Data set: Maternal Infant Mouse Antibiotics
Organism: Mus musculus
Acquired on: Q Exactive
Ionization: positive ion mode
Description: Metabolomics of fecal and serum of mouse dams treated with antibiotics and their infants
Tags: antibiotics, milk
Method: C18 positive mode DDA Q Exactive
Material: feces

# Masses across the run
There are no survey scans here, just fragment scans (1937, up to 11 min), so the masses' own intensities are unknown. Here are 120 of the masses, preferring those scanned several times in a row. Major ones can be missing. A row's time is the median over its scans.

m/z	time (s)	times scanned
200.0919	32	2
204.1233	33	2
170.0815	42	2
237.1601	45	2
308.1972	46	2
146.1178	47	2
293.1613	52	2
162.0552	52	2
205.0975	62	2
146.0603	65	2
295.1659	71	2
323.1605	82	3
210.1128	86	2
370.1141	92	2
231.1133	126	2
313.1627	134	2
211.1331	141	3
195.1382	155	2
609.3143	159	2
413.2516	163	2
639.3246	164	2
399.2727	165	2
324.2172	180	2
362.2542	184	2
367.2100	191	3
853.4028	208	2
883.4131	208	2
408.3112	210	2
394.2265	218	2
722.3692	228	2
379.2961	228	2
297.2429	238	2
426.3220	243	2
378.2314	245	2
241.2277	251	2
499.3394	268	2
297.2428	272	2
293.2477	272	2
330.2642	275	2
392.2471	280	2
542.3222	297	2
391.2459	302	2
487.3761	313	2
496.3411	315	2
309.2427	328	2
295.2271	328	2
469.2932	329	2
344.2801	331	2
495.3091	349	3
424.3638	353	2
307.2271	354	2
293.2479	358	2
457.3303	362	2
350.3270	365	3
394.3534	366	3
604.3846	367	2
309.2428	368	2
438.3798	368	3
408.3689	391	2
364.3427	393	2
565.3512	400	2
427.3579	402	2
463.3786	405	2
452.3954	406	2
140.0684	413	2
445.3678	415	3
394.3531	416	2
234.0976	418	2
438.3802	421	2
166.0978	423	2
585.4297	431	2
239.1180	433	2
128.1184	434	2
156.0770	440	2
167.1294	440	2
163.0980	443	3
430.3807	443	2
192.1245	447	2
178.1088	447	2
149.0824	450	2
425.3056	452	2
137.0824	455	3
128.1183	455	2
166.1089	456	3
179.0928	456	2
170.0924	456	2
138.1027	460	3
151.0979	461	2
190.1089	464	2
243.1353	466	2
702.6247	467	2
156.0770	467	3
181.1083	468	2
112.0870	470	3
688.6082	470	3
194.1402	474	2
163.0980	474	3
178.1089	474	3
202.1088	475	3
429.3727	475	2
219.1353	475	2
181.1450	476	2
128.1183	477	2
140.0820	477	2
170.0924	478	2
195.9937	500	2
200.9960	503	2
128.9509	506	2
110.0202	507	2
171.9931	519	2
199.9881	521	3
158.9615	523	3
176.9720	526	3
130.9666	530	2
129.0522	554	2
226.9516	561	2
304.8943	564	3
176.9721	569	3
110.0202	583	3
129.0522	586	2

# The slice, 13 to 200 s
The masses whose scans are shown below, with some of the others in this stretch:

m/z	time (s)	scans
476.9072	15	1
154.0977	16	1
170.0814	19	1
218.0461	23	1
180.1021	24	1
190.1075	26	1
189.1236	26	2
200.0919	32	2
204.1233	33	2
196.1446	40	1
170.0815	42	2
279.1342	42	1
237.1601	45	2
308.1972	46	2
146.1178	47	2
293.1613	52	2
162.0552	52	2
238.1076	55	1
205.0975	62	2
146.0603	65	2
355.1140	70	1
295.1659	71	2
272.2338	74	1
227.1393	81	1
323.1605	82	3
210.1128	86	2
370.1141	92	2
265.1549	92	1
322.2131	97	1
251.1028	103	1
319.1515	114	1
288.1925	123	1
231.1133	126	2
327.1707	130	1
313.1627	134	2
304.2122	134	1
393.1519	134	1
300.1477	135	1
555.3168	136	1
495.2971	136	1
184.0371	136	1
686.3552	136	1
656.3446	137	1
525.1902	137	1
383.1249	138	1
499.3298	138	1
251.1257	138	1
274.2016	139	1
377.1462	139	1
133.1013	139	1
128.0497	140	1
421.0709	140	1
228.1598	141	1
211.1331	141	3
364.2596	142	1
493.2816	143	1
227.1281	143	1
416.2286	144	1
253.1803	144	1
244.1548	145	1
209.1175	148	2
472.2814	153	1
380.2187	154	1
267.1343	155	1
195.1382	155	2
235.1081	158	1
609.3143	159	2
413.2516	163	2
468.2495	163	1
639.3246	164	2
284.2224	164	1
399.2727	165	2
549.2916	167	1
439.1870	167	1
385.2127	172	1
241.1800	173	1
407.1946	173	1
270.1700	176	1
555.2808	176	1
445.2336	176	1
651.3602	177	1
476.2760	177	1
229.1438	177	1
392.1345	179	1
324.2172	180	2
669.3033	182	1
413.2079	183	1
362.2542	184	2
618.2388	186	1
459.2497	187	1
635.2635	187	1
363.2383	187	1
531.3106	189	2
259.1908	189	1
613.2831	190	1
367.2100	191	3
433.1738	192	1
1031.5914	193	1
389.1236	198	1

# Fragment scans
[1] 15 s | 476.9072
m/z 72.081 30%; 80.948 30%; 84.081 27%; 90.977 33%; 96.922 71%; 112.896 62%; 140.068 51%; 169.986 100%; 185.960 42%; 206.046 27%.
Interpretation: Likely inorganic or metal-containing ion. A better scan would help confirm this.

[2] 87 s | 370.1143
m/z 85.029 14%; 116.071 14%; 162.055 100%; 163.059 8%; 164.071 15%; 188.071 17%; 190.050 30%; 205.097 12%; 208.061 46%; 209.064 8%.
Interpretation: C16H20NO9+; most likely C16H19NO9 as [M+H]+. No structure assigned. A better scan would help confirm this.
Peaks: m/z 85.029 C4H5O2+; m/z 116.071 C5H10NO2+; m/z 162.055 C9H8NO2+; m/z 164.071 C9H10NO2+; m/z 188.071 C11H10NO2+; m/z 190.050 C10H8NO3+; m/z 208.061 C10H10NO4+
Candidates for C16H19NO9 [M+H]+, with the chance of each: 7-hydroxy-2-oxindole-3-acetic acid beta-glucoside, O=C(O)CC1C(=O)Nc2c(OC3OC(CO)C(O)C(O)C3O)cccc21 12%; not listed 88%

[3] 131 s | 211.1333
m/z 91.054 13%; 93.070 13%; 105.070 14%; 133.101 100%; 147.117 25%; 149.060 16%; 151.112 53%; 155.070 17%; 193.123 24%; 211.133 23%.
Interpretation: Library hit: Jasmonic acid; C12H18O3; [M+H]+; CCC=CCC1C(=O)CCC1CC(=O)O. Belongs to Lipids and lipid-like molecules > Fatty Acyls.
Peaks: m/z 91.054 C7H7+; m/z 93.070 C7H9+; m/z 105.070 C8H9+; m/z 133.101 C10H13+ loss of C2H6O3; m/z 147.117 C11H15+ loss of CH2O2 + H2O; m/z 151.112 C10H15O+ from *C1CCC(=O)C1CC=CCC; m/z 155.070 C8H11O3+ from *CC1C(=O)CCC1CC(=O)O; m/z 193.123 C12H17O2+ loss of H2O; m/z 211.133 C12H19O3+ precursor

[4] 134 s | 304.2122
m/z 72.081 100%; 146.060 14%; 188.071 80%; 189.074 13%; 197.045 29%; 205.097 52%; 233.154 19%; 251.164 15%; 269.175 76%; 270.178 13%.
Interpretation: The ion is C15H30NO5+. A better scan would help confirm this.
Peaks: m/z 233.154 C15H21O2+; m/z 251.164 C15H23O3+ loss of 2 H2O + NH3; m/z 269.175 C15H25O4+ loss of H2O + NH3

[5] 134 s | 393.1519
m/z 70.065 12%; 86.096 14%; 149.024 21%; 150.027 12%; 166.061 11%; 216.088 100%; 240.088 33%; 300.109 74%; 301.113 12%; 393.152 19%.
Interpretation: [M+H]+ of C16H20N6O6; best candidate, uncertain: COC(=O)NC(C(=O)OC)C(O)Cc1c(C)nc2n(C)c3nc[nH]c3c(=O)n12.
Peaks: m/z 70.065 C4H8N+; m/z 86.096 C5H12N+; m/z 149.024 C8H5O3+; m/z 166.061 C7H8N3O2+; m/z 216.088 C10H10N5O+; m/z 300.109 C14H14N5O3+ loss of C2H7NO3; m/z 393.152 C16H21N6O6+ precursor
Candidates for C16H20N6O6 [M+H]+, with the chance of each: COC(=O)NC(C(=O)OC)C(O)Cc1c(C)nc2n(C)c3nc[nH]c3c(=O)n12 63%; COC(=O)NC(CC(O)c1c(C)nc2n(C)c3nc[nH]c3c(=O)n12)C(=O)OC (in silico) 3%; not listed 34%

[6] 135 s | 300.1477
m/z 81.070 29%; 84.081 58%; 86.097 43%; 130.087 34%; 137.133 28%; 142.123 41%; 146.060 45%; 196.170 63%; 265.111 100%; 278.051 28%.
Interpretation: Best ion formula, uncertain: C11H26NO6S+. A better scan would help confirm this.
Peaks: m/z 81.070 C6H9+; m/z 137.133 C10H17+; m/z 265.111 C11H21O5S+ loss of H2O + NH3

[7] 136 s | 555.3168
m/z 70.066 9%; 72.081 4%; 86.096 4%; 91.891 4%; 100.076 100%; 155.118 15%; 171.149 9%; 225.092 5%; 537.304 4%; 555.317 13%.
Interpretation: Best ion formula, uncertain: C30H43N4O6+. A better scan would help confirm this.
Peaks: m/z 70.066 C4H8N+; m/z 72.081 C4H10N+; m/z 86.096 C5H12N+; m/z 100.076 C5H10NO+; m/z 155.118 C8H15N2O+; m/z 171.149 C9H19N2O+; m/z 225.092 C15H13O2+; m/z 555.317 C30H43N4O6+ precursor

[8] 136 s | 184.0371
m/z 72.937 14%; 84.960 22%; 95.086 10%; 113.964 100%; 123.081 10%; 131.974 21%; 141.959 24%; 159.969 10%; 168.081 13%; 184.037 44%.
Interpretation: Likely inorganic or metal-containing ion.

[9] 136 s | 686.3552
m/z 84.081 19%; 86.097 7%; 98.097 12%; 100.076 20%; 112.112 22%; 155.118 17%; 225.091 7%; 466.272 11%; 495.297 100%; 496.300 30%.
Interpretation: By mass alone: 155.118 C8H15N2O+, 112.112 C7H14N+, 100.076 C5H10NO+, 98.097 C6H12N+, 86.097 C5H12N+, 84.081 C5H10N+. Possible markers: 84.081 (lysine or pipecolate immonium). No formula scored well. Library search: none.

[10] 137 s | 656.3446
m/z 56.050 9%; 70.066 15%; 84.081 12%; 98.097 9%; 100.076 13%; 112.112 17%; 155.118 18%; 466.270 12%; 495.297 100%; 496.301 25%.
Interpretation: By mass alone: 155.118 C8H15N2O+, 112.112 C7H14N+, 100.076 C5H10NO+, 98.097 C6H12N+, 84.081 C5H10N+, 70.066 C4H8N+. Possible markers: 70.066 (proline immonium). No formula scored well. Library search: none.

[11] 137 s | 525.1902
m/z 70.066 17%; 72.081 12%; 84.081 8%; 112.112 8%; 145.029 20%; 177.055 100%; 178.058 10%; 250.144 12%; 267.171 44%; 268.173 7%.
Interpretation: By mass alone: 112.112 C7H14N+, 84.081 C5H10N+, 72.081 C4H10N+, 70.066 C4H8N+. Possible markers: 70.066 (proline immonium). Tentative formulas, best first: C24H33N2O9S+, score 0.35. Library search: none.

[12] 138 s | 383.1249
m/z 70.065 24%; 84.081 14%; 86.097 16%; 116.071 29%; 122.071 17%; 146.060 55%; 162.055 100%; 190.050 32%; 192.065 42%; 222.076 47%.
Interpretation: By mass alone: 122.071 C6H8N3+, 116.071 C5H10NO2+, 86.097 C5H12N+, 84.081 C5H10N+, 70.065 C4H8N+. Possible markers: 86.097 (leucine or isoleucine immonium), 70.065 (proline immonium). Tentative formulas, best first: C20H19N2O6+, score 0.17. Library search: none.

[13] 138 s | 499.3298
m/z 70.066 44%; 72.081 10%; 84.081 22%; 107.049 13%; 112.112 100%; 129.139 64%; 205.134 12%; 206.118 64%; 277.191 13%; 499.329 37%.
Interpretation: [M+H]+ of C28H42N4O4; a weak lead is O=C(CCc1ccccc1O)NCCCNCCCCNCCCNC(=O)CCc1ccccc1O or something close to it. Likely class: Phenols.
Peaks: m/z 70.066 C4H8N+; m/z 72.081 C4H10N+; m/z 84.081 C5H10N+; m/z 107.049 C7H7O+; m/z 112.112 C7H14N+; m/z 129.139 C7H17N2+; m/z 205.134 C12H17N2O+; m/z 206.118 C12H16NO2+; m/z 277.191 C16H25N2O2+; m/z 499.329 C28H43N4O4+ precursor
Candidates for C28H42N4O4 [M+H]+, with the chance of each: O=C(CCc1ccccc1O)NCCCNCCCCNCCCNC(=O)CCc1ccccc1O 17%; NCCCNCCCCN(CCCNC(=O)CCc1ccc(O)cc1)C(=O)CCc1ccc(O)cc1 (in silico) 7%; O=C(CCc1ccc(O)cc1)NCCCNCCCCNCCCNC(=O)CCc1ccc(O)cc1 4%; not listed 72%

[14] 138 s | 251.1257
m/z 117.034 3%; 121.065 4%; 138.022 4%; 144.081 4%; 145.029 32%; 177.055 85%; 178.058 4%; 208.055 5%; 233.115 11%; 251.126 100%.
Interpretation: C12H20NaO4+; most likely C12H20O4 as [M+Na]+. No structure assigned. Much of the strong signal is not assigned to this ion.

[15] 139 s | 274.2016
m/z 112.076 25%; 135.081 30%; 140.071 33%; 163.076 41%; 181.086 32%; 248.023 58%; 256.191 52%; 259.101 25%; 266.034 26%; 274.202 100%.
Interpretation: Best ion formula, uncertain: C14H28NO4+. A better scan would help confirm this.
Peaks: m/z 112.076 C6H10NO+; m/z 135.081 C9H11O+; m/z 140.071 C7H10NO2+; m/z 256.191 C14H26NO3+ loss of H2O; m/z 274.202 C14H28NO4+ precursor

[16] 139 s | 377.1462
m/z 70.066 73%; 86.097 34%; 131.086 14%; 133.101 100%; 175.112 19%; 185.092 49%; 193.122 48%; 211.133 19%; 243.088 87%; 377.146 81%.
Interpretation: [M+H]+ of C17H20N4O6; best candidate, uncertain: Riboflavin, Cc1cc2nc3c(=O)[nH]c(=O)nc-3n(CC(O)C(O)C(O)CO)c2cc1C. Likely class: Pteridines and derivatives.
Peaks: m/z 70.066 C4H8N+; m/z 86.097 C5H12N+; m/z 131.086 C10H11+; m/z 133.101 C10H13+; m/z 175.112 C12H15O+; m/z 185.092 C8H13N2O3+; m/z 193.122 C12H17O2+; m/z 243.088 C12H11N4O2+; m/z 377.146 C17H21N4O6+ precursor
Candidates for C17H20N4O6 [M+H]+, with the chance of each: Riboflavin, Cc1cc2nc3c(=O)[nH]c(=O)nc-3n(CC(O)C(O)C(O)CO)c2cc1C 52%; Cc1cc2nc3[nH]c(=O)n(CC(O)C(O)C(O)CO)c(=O)c3nc2cc1C 11%; Cc1cccc2c1nc1c(=O)n(C)c(=O)nc-1n2CC(O)C(O)C(O)CO 7%; Cc1cc2nc(-c3nnco3)c(=O)n(CC(O)C(O)C(O)CO)c2cc1C 6%; Cc1ccc2c(nc3c(=O)[nH]c(=O)nc-3n2CC(O)C(O)C(O)CO)c1C 5%; not listed 19%

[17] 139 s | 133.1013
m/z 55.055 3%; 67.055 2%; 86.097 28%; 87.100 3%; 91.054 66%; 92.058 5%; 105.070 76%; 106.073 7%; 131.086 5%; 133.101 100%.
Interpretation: Precursor loses C2H4 to 105.070, C3H6 to 91.054. By mass alone: 131.086 C10H11+, 105.070 C8H9+, 91.054 C7H7+. Possible markers: 91.054 (benzyl or tropylium). No formula scored well. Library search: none.

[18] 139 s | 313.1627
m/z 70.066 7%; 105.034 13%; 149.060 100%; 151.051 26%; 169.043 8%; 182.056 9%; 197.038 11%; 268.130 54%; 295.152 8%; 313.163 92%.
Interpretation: C14H26NaO6+; most likely C14H26O6 as [M+Na]+. No structure assigned. Another ion of the same compound would help confirm this.
Peaks: m/z 105.034 C7H5O+; m/z 149.060 C9H9O2+; m/z 295.152 C14H24NaO5+ loss of H2O; m/z 313.163 C14H26NaO6+ precursor

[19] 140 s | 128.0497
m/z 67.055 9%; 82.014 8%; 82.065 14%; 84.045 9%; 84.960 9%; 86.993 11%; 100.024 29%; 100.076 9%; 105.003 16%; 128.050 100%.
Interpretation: Best ion formula, uncertain: C9H6N+. Another ion of the same compound would help confirm this.

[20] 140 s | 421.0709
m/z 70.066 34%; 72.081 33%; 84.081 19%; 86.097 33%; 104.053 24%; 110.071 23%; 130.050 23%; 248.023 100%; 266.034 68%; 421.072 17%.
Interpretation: Tentative formulas, best first: C18H17N2O8S+, score 0.61. The first would be C18H16N2O8S as [M+H]+. If C18H17N2O8S+: fragments: 266.034 C8H12NO7S+, 248.023 C8H10NO6S+, 130.050 C5H8NO3+, 104.053 C4H10NS+, 84.081 C5H10N+, 72.081 C4H10N+, 70.066 C4H8N+. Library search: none.

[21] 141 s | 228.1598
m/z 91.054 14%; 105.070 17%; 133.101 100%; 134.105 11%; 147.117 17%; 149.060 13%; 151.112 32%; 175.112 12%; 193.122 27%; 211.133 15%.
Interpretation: Elutes with scan 3, and the two masses fit one molecule, C12H18O3, as [M+H]+ there and [M+NH4]+ here. The ion is then C12H22NO3+.
Peaks: m/z 91.054 C7H7+; m/z 105.070 C8H9+; m/z 133.101 C10H13+; m/z 147.117 C11H15+; m/z 151.112 C10H15O+ loss of C2H7NO2; m/z 175.112 C12H15O+ loss of 2 H2O + NH3; m/z 193.122 C12H17O2+ loss of H2O + NH3; m/z 211.133 C12H19O3+ loss of NH3

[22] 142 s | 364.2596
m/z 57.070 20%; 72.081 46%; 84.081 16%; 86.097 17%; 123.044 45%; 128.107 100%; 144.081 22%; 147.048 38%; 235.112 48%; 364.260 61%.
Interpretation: The ion is C20H34N3O3+. A better scan would help confirm this.
Peaks: m/z 57.070 C4H9+; m/z 72.081 C4H10N+; m/z 84.081 C5H10N+; m/z 86.097 C5H12N+; m/z 123.044 C7H7O2+; m/z 128.107 C7H14NO+; m/z 144.081 C10H10N+; m/z 364.260 C20H34N3O3+ precursor

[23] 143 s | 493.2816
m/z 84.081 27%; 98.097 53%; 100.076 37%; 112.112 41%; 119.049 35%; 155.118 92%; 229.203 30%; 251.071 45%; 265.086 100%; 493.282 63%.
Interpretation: [M+H]+ of C28H36N4O4; a weak lead is O=C1C2c3cc(ccc3OC2c2ccc(O)cc2)C2CC(O)=NCCCN1CCCCNCCCN2 or something close to it. Likely class: 2-arylbenzofuran flavonoids.
Peaks: m/z 84.081 C5H10N+; m/z 98.097 C6H12N+; m/z 100.076 C5H10NO+; m/z 112.112 C7H14N+; m/z 119.049 C8H7O+; m/z 155.118 C8H15N2O+; m/z 229.203 C11H25N4O+; m/z 251.071 C16H11O3+; m/z 265.086 C17H13O3+; m/z 493.282 C28H37N4O4+ precursor
Candidates for C28H36N4O4 [M+H]+, with the chance of each: O=C1C2c3cc(ccc3OC2c2ccc(O)cc2)C2CC(O)=NCCCN1CCCCNCCCN2 37%; O=C1CC2NCCCCNCCCN(CCCN1)C(=O)C1c3cc2ccc3OC1c1ccc(O)cc1 8%; O=C1CC2NCCCNCCCCN(CCCN1)C(=O)C=Cc1ccc(O)c(c1)Oc1ccc2cc1 8%; O=C1CC2NCCCNCCCCN(CCCN1)C(=O)C1c3c(cccc32)OC1c1ccc(O)cc1 6%; not listed 41%

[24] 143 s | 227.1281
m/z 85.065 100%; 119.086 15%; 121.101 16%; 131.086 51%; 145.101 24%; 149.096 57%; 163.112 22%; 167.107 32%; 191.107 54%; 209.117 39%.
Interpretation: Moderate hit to 12-hydroxyjasmonic acid, O=C(O)CC1CCC(=O)C1CC=CCCO; C12H18O4 as [M+H]+. The formula is firmer than the structure. Compound class: Lipids and lipid-like molecules / Fatty Acyls.
Peaks: m/z 85.065 C5H9O+; m/z 119.086 C9H11+; m/z 131.086 C10H11+; m/z 145.101 C11H13+; m/z 149.096 C10H13O+ loss of C2H6O3; m/z 163.112 C11H15O+ loss of CH2O2 + H2O; m/z 167.107 C10H15O2+ loss of C2H4O2; m/z 191.107 C12H15O2+ loss of 2 H2O; m/z 209.117 C12H17O3+ loss of H2O

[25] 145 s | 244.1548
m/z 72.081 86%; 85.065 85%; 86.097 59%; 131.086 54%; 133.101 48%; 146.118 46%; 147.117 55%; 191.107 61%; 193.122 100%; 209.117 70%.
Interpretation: Appears at about the same time as scan 24, and the two masses fit one molecule, C12H18O4, as [M+H]+ there and [M+NH4]+ here. That would make the ion C12H22NO4+.
Peaks: m/z 85.065 C5H9O+; m/z 131.086 C10H11+; m/z 133.101 C10H13+; m/z 147.117 C11H15+; m/z 191.107 C12H15O2+ loss of 2 H2O + NH3; m/z 209.117 C12H17O3+ loss of H2O + NH3

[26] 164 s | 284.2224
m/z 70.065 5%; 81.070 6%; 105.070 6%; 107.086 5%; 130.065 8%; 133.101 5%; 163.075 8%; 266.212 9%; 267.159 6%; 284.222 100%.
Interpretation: C16H30NO3+; most likely C16H29NO3 as [M+H]+. No structure assigned.
Peaks: m/z 70.065 C4H8N+; m/z 81.070 C6H9+; m/z 105.070 C8H9+; m/z 107.086 C8H11+; m/z 130.065 C9H8N+; m/z 133.101 C10H13+; m/z 266.212 C16H28NO2+ loss of H2O; m/z 284.222 C16H30NO3+ precursor

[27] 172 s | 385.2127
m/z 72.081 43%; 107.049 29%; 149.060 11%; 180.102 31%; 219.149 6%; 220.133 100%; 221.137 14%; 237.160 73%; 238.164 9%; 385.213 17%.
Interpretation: The ion is C22H29N2O4+.
Peaks: m/z 72.081 C4H10N+; m/z 107.049 C7H7O+; m/z 149.060 C9H9O2+; m/z 180.102 C10H14NO2+; m/z 219.149 C13H19N2O+; m/z 220.133 C13H18NO2+; m/z 237.160 C13H21N2O2+; m/z 385.213 C22H29N2O4+ precursor

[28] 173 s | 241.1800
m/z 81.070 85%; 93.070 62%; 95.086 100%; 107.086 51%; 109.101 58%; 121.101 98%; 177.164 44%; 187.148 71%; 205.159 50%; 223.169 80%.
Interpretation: The ion is C14H25O3+.
Peaks: m/z 81.070 C6H9+; m/z 93.070 C7H9+; m/z 95.086 C7H11+; m/z 107.086 C8H11+; m/z 109.101 C8H13+; m/z 121.101 C9H13+; m/z 177.164 C13H21+ loss of CH2O2 + H2O; m/z 187.148 C14H19+ loss of 3 H2O; m/z 205.159 C14H21O+ loss of 2 H2O; m/z 223.169 C14H23O2+ loss of H2O

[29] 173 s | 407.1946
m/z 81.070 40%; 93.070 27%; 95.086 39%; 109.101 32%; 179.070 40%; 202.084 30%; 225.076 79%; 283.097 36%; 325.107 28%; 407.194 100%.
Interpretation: C22H28N2NaO4+; most likely C22H28N2O4 as [M+Na]+. No structure assigned. Another ion of the same compound would help confirm this.
Peaks: m/z 81.070 C6H9+; m/z 93.070 C7H9+; m/z 95.086 C7H11+; m/z 109.101 C8H13+; m/z 179.070 C10H11O3+; m/z 202.084 C10H13NNaO2+; m/z 225.076 C12H12NNaO2+•; m/z 283.097 C17H15O4+; m/z 407.194 C22H28N2NaO4+ precursor

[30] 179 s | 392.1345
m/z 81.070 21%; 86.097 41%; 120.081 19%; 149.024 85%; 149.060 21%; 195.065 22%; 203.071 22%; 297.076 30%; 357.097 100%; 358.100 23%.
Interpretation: The ion is C19H22NO8+.
Peaks: m/z 81.070 C6H9+; m/z 149.024 C8H5O3+; m/z 149.060 C9H9O2+; m/z 195.065 C10H11O4+; m/z 203.071 C12H11O3+; m/z 297.076 C17H13O5+; m/z 357.097 C19H17O7+ loss of H2O + NH3

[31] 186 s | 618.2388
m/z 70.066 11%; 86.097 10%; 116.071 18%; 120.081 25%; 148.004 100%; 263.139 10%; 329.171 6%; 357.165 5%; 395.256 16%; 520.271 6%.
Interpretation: C26H45NNaO10S2+; most likely C26H45NO10S2 as [M+Na]+. No structure assigned. Likely class: Steroids and steroid derivatives.
Peaks: m/z 70.066 C4H8N+; m/z 86.097 C5H12N+; m/z 116.071 C5H10NO2+; m/z 120.081 C8H10N+; m/z 520.271 C26H43NNaO6S+ loss of H2O4S

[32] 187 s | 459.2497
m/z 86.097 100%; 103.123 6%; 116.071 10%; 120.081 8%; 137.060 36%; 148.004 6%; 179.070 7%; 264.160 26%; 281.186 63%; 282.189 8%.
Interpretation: C25H35N2O6+; most likely C25H34N2O6 as [M+H]+. No structure assigned. Likely class: Phenols.
Peaks: m/z 86.097 C5H12N+; m/z 103.123 C5H15N2+; m/z 116.071 C5H10NO2+; m/z 120.081 C8H10N+; m/z 137.060 C8H9O2+; m/z 179.070 C10H11O3+; m/z 264.160 C15H22NO3+; m/z 281.186 C15H25N2O3+
Candidates for C25H34N2O6 [M+H]+, with the chance of each: COc1cc(CCC(=O)NCCCCCNC(=O)CCc2ccc(O)c(OC)c2)ccc1O (in silico) 16%; COc1ccc(CCC(=O)NCCCCCNC(=O)CCc2ccc(OC)c(O)c2)cc1O (in silico) 4%; not listed 80%

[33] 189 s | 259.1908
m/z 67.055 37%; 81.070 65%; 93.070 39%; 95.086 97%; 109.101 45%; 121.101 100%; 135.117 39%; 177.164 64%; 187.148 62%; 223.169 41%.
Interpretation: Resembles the [M+H]+ spectrum of 8-hydroxy-8-(3-octyloxiran-2-yl)octanoic acid (CCCCCCCCC1OC1C(O)CCCCCCC(=O)O, m/z 315.2530); the precursor differs by -C4H8. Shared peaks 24, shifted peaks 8. Formula C14H26O4, [M+H]+. The link is tentative.
Peaks: m/z 67.055 C5H7+; m/z 81.070 C6H9+; m/z 93.070 C7H9+; m/z 95.086 C7H11+; m/z 109.101 C8H13+; m/z 121.101 C9H13+; m/z 135.117 C10H15+; m/z 177.164 C13H21+; m/z 187.148 C14H19+; m/z 223.169 C14H23O2+ loss of 2 H2O

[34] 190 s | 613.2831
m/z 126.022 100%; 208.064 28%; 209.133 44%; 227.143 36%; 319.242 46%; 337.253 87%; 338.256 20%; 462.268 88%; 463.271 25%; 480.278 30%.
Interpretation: Elutes with scan 31, and together they fit one molecule, C26H45NO10S2, as [M+Na]+ there and [M+NH4]+ here. [M+NH4]+ of C26H45NO10S2; a weak lead is 3-Sulfocholyltaurine, CC(CCC(=O)NCCS(=O)(=O)O)C1CCC2C3C(O)CC4CC(OS(=O)(=O)O)CCC4(C)C3CC(O)C12C or something close to it. Likely class: Steroids and steroid derivatives.
Peaks: m/z 126.022 C2H8NO3S+; m/z 208.064 C7H14NO4S+; m/z 227.143 C16H19O+
Candidates for C26H45NO10S2 [M+NH4]+, with the chance of each: 3-Sulfocholyltaurine, CC(CCC(=O)NCCS(=O)(=O)O)C1CCC2C3C(O)CC4CC(OS(=O)(=O)O)CCC4(C)C3CC(O)C12C 36%; CC(CCC(=O)NCCS(=O)(=O)O)C1CCC2C3C(OS(=O)(=O)O)CC4CC(O)CCC4(C)C3CC(O)C12C 10%; not listed 54%

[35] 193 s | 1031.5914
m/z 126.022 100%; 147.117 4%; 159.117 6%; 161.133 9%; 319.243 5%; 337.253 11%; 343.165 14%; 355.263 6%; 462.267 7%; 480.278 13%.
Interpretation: The ion is C52H91N2O14S2+. Likely class: Steroids and steroid derivatives.
Peaks: m/z 126.022 C2H8NO3S+; m/z 147.117 C11H15+; m/z 159.117 C12H15+; m/z 161.133 C12H17+; m/z 319.243 C24H31+; m/z 343.165 C19H23N2O4+; m/z 355.263 C24H35O2+; m/z 462.267 C26H40NO4S+; m/z 480.278 C26H42NO5S+

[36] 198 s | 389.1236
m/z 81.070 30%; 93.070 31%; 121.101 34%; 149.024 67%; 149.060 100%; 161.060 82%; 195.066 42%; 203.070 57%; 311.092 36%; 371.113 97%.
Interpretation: Best ion formula, uncertain: C20H21O8+. Another ion of the same compound would help confirm this.
Peaks: m/z 81.070 C6H9+; m/z 93.070 C7H9+; m/z 121.101 C9H13+; m/z 149.024 C8H5O3+; m/z 149.060 C9H9O2+; m/z 161.060 C10H9O2+; m/z 195.066 C10H11O4+; m/z 203.070 C12H11O3+; m/z 311.092 C18H15O5+ loss of C2H6O3; m/z 371.113 C20H19O7+ loss of H2O

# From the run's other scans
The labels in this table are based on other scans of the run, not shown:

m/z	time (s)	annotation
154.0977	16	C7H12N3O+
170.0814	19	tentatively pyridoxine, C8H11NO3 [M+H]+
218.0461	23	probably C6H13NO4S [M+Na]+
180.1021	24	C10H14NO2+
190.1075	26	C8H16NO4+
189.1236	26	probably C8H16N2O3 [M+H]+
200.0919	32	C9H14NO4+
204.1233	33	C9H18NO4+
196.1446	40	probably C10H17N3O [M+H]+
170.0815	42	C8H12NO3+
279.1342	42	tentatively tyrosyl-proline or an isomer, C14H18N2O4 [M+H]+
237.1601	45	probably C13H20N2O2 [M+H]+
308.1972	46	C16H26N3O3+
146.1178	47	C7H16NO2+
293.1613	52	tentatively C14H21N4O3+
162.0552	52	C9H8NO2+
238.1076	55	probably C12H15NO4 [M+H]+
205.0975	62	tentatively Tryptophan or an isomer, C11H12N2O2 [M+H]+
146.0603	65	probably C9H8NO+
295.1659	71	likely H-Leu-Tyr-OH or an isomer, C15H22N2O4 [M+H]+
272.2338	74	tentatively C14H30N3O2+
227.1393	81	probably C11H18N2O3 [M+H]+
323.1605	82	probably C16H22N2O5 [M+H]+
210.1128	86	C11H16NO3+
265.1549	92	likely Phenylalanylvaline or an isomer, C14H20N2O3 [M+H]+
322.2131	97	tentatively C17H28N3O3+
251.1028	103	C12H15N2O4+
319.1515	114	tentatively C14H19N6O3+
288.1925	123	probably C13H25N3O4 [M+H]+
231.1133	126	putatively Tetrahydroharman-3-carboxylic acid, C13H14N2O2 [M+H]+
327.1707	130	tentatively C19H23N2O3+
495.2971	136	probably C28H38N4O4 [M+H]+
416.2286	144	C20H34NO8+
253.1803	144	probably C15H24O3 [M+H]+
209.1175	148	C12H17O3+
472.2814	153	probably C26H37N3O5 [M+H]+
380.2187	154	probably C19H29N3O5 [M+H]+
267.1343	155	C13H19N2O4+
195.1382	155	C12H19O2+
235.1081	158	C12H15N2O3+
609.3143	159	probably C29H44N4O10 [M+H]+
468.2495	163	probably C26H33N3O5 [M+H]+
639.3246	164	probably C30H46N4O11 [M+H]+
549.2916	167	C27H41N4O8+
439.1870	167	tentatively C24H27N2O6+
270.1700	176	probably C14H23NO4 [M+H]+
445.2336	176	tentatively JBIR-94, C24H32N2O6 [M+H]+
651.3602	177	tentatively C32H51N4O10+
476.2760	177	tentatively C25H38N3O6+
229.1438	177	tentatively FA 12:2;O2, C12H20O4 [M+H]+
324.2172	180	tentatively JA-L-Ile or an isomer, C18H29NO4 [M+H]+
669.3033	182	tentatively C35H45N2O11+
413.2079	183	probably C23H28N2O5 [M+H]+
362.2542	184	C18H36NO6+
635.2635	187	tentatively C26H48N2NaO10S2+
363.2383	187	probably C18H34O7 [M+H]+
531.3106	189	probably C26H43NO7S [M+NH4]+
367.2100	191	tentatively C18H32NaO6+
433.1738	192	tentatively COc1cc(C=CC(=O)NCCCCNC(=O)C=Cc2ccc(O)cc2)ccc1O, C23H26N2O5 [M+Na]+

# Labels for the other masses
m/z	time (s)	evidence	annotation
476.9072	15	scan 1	probably an inorganic or metal-containing ion
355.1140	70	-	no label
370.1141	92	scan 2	probably C16H19NO9 [M+H]+
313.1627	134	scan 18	probably C14H26O6 [M+Na]+
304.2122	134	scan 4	probably C15H30NO5+
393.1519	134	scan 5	tentatively COC(=O)NC(C(=O)OC)C(O)Cc1c(C)nc2n(C)c3nc[nH]c3c(=O)n12, C16H20N6O6 [M+H]+
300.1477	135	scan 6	tentatively C11H26NO6S+
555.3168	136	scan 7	tentatively C30H43N4O6+
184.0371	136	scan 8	probably an inorganic or metal-containing ion
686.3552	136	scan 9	no label
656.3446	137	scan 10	no label
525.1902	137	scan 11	no label
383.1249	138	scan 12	no label
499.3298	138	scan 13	tentatively O=C(CCc1ccccc1O)NCCCNCCCCNCCCNC(=O)CCc1ccccc1O or an isomer, C28H42N4O4 [M+H]+
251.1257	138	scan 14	probably C12H20O4 [M+Na]+ (the spectrum may be mixed)
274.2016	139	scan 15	tentatively C14H28NO4+
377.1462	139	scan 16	tentatively Riboflavin, C17H20N4O6 [M+H]+
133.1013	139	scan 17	no label
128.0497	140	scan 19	tentatively C9H6N+
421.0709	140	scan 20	no label
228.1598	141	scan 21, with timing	probably [M+NH4]+ of the molecule that gives 211.1331 (putatively Jasmonic acid)
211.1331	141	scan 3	putatively Jasmonic acid, C12H18O3 [M+H]+
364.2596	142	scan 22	probably C20H34N3O3+
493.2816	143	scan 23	tentatively O=C1C2c3cc(ccc3OC2c2ccc(O)cc2)C2CC(O)=NCCCN1CCCCNCCCN2 or an isomer, C28H36N4O4 [M+H]+
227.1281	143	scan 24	tentatively 12-hydroxyjasmonic acid or an isomer, C12H18O4 [M+H]+
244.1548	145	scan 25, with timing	probably [M+NH4]+ of the molecule that gives 227.1281 (tentatively 12-hydroxyjasmonic acid or an isomer)
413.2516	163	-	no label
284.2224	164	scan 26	probably C16H29NO3 [M+H]+
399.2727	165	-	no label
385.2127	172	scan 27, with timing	probably [M+H]+ of the molecule that gives 407.1946 (C22H28N2O4)
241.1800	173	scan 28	C14H25O3+
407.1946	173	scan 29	probably C22H28N2O4 [M+Na]+
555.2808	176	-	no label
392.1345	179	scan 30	C19H22NO8+
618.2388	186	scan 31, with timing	probably [M+Na]+ of the molecule that gives 613.2831 (tentatively 3-Sulfocholyltaurine or an isomer)
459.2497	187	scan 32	probably C25H34N2O6 [M+H]+
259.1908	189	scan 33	probably C14H26O4 [M+H]+
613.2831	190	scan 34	tentatively 3-Sulfocholyltaurine or an isomer, C26H45NO10S2 [M+NH4]+
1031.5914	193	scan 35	C52H91N2O14S2+
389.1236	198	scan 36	tentatively C20H21O8+

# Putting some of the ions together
- At 141 s, 2 masses probably come from one molecule, putatively Jasmonic acid (C12H18O3): 211.1331 [M+H]+ and 228.1598 [M+NH4]+.
- At 143 s, 2 masses probably come from one molecule, tentatively 12-hydroxyjasmonic acid or an isomer (C12H18O4): 227.1281 [M+H]+ and 244.1548 [M+NH4]+.
- At 173 s, 2 masses probably come from one molecule, C22H28N2O4: 407.1946 [M+Na]+ and 385.2127 [M+H]+.
- At 190 s, 2 masses probably come from one molecule, tentatively 3-Sulfocholyltaurine or an isomer (C26H45NO10S2): 613.2831 [M+NH4]+ and 618.2388 [M+Na]+.